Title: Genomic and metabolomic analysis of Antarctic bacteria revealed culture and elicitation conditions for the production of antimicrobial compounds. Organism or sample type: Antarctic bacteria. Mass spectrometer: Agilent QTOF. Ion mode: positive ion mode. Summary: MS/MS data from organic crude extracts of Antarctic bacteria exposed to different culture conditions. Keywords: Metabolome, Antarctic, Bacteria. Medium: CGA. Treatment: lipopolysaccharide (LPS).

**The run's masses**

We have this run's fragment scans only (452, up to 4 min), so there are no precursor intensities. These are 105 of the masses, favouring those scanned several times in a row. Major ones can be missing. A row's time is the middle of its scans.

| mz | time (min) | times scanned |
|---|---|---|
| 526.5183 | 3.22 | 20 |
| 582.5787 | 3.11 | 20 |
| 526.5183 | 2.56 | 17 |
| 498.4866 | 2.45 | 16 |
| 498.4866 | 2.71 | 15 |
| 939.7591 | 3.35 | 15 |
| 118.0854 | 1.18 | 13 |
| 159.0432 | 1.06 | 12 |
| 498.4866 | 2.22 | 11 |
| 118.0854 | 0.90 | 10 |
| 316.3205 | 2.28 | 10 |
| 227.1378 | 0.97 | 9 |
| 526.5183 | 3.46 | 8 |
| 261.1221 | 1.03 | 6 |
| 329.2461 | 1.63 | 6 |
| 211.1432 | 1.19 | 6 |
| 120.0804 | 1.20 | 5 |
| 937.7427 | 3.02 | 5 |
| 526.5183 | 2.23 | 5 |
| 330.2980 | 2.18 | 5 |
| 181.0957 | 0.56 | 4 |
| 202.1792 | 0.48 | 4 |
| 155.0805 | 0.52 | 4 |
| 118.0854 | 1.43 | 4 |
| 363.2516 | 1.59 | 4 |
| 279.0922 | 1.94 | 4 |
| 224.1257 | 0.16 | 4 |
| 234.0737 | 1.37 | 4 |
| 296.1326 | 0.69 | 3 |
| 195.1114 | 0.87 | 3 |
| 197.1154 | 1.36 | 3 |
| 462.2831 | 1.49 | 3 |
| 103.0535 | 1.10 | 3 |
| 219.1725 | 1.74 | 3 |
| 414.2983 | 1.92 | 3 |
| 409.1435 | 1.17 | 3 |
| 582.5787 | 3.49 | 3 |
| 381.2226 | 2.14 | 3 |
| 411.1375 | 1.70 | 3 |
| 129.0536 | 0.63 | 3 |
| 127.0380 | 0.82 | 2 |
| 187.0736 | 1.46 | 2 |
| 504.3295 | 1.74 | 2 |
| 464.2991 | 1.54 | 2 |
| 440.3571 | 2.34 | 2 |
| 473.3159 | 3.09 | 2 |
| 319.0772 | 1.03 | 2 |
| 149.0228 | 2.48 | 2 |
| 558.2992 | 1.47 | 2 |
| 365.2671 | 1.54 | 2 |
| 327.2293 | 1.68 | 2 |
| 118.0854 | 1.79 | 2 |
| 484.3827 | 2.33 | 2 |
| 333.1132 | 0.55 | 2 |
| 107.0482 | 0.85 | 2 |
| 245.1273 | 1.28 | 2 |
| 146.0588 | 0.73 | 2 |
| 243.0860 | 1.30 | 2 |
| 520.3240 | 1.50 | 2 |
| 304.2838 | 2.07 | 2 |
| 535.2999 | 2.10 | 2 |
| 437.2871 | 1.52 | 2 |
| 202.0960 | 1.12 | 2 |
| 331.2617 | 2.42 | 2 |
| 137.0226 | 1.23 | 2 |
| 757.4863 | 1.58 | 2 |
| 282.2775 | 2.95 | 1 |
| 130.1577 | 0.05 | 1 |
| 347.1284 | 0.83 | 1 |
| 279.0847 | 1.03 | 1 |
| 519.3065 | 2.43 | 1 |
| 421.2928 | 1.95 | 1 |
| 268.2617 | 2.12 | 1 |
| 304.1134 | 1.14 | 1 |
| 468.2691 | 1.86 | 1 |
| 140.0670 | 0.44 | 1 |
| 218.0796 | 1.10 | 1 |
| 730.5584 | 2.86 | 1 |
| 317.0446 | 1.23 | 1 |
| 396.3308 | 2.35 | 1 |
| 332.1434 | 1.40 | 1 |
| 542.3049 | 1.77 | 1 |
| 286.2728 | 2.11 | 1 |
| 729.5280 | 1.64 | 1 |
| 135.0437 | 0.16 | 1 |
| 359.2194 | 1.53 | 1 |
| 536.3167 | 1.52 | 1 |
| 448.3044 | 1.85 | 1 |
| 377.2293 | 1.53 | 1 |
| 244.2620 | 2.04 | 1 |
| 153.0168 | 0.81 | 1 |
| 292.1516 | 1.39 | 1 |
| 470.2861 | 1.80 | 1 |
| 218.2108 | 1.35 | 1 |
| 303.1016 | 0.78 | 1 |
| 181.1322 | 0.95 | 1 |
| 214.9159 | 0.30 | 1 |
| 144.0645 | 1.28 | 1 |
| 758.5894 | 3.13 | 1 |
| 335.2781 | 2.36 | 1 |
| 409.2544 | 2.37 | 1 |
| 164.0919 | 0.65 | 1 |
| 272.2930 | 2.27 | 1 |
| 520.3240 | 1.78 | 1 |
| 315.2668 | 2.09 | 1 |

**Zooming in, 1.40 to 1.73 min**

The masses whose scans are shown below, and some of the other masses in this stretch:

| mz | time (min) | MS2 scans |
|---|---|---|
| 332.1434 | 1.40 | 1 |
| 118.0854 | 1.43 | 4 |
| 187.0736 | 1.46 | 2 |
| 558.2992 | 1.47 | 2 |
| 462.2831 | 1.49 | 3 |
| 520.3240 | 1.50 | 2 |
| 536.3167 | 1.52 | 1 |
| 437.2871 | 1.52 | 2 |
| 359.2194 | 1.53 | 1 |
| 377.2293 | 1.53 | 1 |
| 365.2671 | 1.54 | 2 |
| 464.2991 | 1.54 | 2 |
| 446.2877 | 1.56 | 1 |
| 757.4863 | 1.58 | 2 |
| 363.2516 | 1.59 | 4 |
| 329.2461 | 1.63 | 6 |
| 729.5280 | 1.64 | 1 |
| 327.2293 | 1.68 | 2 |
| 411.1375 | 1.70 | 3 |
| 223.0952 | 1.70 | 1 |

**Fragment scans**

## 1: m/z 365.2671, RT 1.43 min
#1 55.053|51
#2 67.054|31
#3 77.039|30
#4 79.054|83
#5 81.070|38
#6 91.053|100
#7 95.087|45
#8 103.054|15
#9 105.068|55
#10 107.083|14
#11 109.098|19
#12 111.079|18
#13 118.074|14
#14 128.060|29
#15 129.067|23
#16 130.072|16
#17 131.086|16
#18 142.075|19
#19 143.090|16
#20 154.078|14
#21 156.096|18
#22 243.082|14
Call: Likely formula C22H36O4 ([M+H]+, ion C22H37O4+). Estimated probability 0.92.

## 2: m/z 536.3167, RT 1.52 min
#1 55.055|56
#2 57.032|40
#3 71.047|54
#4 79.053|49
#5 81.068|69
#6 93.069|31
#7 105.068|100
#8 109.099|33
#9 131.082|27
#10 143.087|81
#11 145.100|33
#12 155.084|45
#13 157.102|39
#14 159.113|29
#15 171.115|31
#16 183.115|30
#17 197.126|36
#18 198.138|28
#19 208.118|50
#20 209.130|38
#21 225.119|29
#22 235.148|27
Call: Best ion formula, uncertain: C29H46NO8+. A better scan would help confirm this. Estimated probability 0.64.

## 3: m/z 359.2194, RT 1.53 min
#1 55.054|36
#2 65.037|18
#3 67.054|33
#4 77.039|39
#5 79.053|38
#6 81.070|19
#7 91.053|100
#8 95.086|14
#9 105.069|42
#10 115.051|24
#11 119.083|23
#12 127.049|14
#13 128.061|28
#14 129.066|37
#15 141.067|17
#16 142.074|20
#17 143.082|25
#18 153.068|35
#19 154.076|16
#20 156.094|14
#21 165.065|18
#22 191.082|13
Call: Likely formula C22H30O4 ([M+H]+, ion C22H31O4+). Estimated probability 0.90. Likely class: Steroids and steroid derivatives.
Possible structures for C22H30O4 [M+H]+ (probability): Canrenoic acid, CC12CCC(=O)C=C1C=CC1C2CCC2(C)C1CCC2(O)CCC(=O)O 34%; CC1CC2C(CCC3(C)C(C(=O)C(=O)O)CCC23)C2(C)CCC(=O)C=C12 3%; none of these 63%

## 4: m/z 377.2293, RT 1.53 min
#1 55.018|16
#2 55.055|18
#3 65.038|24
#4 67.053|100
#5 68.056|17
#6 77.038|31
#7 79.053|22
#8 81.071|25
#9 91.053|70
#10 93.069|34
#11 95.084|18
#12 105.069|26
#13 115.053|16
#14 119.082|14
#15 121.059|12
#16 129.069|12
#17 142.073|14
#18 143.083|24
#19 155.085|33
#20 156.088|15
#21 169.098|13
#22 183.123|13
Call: The ion is C22H33O5+. Estimated probability 0.99.

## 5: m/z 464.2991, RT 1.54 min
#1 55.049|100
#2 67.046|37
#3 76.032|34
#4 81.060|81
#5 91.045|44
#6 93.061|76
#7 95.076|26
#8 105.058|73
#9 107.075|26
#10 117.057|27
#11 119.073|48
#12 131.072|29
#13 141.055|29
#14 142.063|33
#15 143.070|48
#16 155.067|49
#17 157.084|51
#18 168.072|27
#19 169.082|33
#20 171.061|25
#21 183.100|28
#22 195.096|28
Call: Best ion formula, uncertain: C26H42NO6+. This ion alone may not settle the call. Some main peaks are unassigned, so the spectrum may be mixed.

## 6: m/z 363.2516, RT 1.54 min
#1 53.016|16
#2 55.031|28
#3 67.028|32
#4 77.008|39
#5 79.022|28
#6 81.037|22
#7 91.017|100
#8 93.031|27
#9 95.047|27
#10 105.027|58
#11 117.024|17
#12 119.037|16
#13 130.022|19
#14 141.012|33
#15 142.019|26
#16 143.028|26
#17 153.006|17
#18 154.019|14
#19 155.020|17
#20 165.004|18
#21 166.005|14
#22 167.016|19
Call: The ion is C22H35O4+. A better scan would help confirm this. Some main peaks are unassigned, so the spectrum may be mixed.

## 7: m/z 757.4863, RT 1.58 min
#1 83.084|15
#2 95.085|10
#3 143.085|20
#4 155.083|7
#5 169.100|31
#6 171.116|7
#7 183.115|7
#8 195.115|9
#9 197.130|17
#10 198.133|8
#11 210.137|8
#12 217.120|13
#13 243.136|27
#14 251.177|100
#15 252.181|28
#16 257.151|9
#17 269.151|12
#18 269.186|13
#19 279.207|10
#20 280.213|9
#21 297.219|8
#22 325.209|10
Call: Fragments with one fitting formula: 95.085 C7H11+, 83.084 C6H11+.

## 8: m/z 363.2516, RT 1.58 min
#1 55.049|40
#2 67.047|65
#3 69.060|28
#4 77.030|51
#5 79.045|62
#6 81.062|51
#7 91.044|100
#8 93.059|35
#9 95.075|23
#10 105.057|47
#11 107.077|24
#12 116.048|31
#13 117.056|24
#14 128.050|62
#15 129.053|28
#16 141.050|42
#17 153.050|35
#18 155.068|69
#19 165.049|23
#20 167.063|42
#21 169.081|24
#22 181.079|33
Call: The ion is C22H35O4+. A better scan would help confirm this. Some main peaks are unassigned, so the spectrum may be mixed.

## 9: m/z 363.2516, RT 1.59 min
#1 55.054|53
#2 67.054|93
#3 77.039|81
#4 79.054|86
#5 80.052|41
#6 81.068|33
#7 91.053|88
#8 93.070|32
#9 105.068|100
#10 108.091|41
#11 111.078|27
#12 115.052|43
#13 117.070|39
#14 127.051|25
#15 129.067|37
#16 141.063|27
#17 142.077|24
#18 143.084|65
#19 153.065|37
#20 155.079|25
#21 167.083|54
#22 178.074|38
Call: Likely formula C22H34O4 ([M+H]+, ion C22H35O4+). Some main peaks are unassigned, so the spectrum may be mixed.

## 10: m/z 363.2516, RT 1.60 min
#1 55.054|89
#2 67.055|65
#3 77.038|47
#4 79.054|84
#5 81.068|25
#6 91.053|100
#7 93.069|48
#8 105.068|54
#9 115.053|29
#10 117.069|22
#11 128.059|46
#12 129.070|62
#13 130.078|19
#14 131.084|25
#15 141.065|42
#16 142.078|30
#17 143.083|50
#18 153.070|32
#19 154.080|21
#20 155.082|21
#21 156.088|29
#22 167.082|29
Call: Likely formula C22H34O4 ([M+H]+, ion C22H35O4+). Estimated probability 0.91.

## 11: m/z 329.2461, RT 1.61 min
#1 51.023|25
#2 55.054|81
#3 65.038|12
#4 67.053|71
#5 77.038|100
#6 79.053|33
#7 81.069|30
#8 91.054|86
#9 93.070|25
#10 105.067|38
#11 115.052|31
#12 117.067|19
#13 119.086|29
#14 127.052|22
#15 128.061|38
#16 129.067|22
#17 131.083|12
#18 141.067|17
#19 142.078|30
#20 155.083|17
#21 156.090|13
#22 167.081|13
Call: Fragments: 91.054 C7H7+, 77.038 C6H5+, 67.053 C5H7+, 55.054 C4H7+. The ion is C22H33O2+. Estimated probability 1.00.

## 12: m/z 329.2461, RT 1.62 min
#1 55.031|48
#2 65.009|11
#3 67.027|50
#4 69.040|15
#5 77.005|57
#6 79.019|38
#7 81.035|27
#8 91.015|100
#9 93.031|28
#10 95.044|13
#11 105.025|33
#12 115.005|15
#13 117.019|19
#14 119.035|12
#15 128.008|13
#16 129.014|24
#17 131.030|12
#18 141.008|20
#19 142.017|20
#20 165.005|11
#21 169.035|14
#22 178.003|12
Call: The ion is C22H33O2+. A better scan would help confirm this. Some main peaks are unassigned, so the spectrum may be mixed.

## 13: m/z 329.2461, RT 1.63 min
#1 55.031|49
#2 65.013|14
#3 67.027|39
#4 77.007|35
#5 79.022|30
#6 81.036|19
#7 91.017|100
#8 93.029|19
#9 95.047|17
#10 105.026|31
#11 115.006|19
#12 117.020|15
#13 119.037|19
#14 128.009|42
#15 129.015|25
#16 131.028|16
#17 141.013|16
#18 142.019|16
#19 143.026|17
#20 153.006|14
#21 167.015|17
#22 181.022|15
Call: The ion is C22H33O2+. A better scan would help confirm this. Some main peaks are unassigned, so the spectrum may be mixed.

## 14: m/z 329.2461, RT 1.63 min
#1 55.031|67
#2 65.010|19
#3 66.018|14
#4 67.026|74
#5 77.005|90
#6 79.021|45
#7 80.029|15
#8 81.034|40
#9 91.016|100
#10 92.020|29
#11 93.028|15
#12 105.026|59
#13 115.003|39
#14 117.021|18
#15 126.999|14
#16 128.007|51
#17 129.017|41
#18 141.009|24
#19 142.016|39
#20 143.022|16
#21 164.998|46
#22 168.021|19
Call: The ion is C22H33O2+. A better scan would help confirm this. Some main peaks are unassigned, so the spectrum may be mixed.

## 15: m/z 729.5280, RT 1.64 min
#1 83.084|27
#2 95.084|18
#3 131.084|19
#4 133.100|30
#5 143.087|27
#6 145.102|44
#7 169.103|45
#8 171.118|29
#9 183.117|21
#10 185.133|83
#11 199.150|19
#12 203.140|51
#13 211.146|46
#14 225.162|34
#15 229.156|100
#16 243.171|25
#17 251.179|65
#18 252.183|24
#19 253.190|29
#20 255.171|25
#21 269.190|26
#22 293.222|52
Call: Fragments with one fitting formula: 83.084 C6H11+.

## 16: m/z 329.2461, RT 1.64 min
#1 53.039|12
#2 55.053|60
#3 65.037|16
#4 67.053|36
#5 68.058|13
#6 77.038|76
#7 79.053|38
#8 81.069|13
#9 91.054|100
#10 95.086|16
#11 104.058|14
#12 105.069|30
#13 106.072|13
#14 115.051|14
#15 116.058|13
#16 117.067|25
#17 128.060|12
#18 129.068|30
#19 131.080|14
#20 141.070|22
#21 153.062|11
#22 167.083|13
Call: The ion is C22H33O2+. Estimated probability 1.00.

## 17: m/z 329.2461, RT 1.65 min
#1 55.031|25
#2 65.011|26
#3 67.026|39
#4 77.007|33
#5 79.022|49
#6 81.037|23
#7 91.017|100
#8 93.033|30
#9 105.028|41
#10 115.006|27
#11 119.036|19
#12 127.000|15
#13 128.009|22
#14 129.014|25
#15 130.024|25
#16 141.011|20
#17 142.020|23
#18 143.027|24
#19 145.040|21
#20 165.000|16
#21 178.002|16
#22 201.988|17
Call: The ion is C22H33O2+. A better scan would help confirm this. Some main peaks are unassigned, so the spectrum may be mixed.

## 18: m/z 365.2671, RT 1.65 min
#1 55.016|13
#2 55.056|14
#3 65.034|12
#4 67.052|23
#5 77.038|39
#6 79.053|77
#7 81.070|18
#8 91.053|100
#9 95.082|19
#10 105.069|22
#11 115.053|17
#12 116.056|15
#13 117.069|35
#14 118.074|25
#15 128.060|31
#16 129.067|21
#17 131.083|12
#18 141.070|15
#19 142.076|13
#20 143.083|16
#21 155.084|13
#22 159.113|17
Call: Likely formula C22H36O4 ([M+H]+, ion C22H37O4+). Estimated probability 0.93.

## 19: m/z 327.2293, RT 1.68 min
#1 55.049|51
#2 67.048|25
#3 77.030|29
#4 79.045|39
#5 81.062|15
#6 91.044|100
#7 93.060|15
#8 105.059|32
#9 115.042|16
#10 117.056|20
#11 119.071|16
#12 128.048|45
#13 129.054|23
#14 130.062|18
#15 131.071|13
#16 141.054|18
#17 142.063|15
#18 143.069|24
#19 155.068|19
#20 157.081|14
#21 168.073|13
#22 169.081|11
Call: Best ion formula, uncertain: C22H31O2+. A better scan would help confirm this. Some main peaks are unassigned, so the spectrum may be mixed.

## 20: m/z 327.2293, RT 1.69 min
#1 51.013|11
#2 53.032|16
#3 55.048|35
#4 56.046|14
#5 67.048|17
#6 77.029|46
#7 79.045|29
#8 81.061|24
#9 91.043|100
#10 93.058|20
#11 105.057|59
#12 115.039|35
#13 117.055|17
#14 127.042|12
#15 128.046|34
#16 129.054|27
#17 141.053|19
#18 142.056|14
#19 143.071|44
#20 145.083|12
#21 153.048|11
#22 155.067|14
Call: Best ion formula, uncertain: C22H31O2+. A better scan would help confirm this. Some main peaks are unassigned, so the spectrum may be mixed.

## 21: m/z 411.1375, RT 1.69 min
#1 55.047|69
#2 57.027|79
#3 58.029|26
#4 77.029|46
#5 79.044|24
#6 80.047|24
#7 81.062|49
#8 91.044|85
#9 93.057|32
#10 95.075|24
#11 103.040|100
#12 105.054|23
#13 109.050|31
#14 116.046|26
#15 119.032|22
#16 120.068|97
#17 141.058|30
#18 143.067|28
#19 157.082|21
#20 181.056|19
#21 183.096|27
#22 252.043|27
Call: Fragments with one fitting formula: 105.054 C4H9O3+.

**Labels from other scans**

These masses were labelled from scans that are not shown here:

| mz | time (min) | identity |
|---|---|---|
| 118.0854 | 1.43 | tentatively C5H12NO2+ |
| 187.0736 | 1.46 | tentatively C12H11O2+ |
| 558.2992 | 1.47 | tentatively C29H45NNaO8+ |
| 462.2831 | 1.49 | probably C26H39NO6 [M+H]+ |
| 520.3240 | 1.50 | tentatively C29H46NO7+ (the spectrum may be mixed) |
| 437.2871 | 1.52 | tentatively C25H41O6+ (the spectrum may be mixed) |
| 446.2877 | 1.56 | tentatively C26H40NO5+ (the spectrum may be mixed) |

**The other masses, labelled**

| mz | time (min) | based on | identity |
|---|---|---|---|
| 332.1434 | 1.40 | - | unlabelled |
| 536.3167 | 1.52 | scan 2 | tentatively C29H46NO8+ |
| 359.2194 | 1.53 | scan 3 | probably C22H30O4 [M+H]+ |
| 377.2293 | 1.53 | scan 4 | C22H33O5+ |
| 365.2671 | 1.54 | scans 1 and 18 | probably C22H36O4 [M+H]+ |
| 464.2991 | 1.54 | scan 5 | tentatively C26H42NO6+ (the spectrum may be mixed) |
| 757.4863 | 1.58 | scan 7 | unlabelled |
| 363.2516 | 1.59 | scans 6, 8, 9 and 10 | probably C22H34O4 [M+H]+ (the spectrum may be mixed) |
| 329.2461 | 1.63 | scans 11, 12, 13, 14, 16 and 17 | C22H33O2+ |
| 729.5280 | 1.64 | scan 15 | unlabelled |
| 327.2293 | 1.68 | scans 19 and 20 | tentatively C22H31O2+ (the spectrum may be mixed) |
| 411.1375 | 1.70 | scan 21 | unlabelled |
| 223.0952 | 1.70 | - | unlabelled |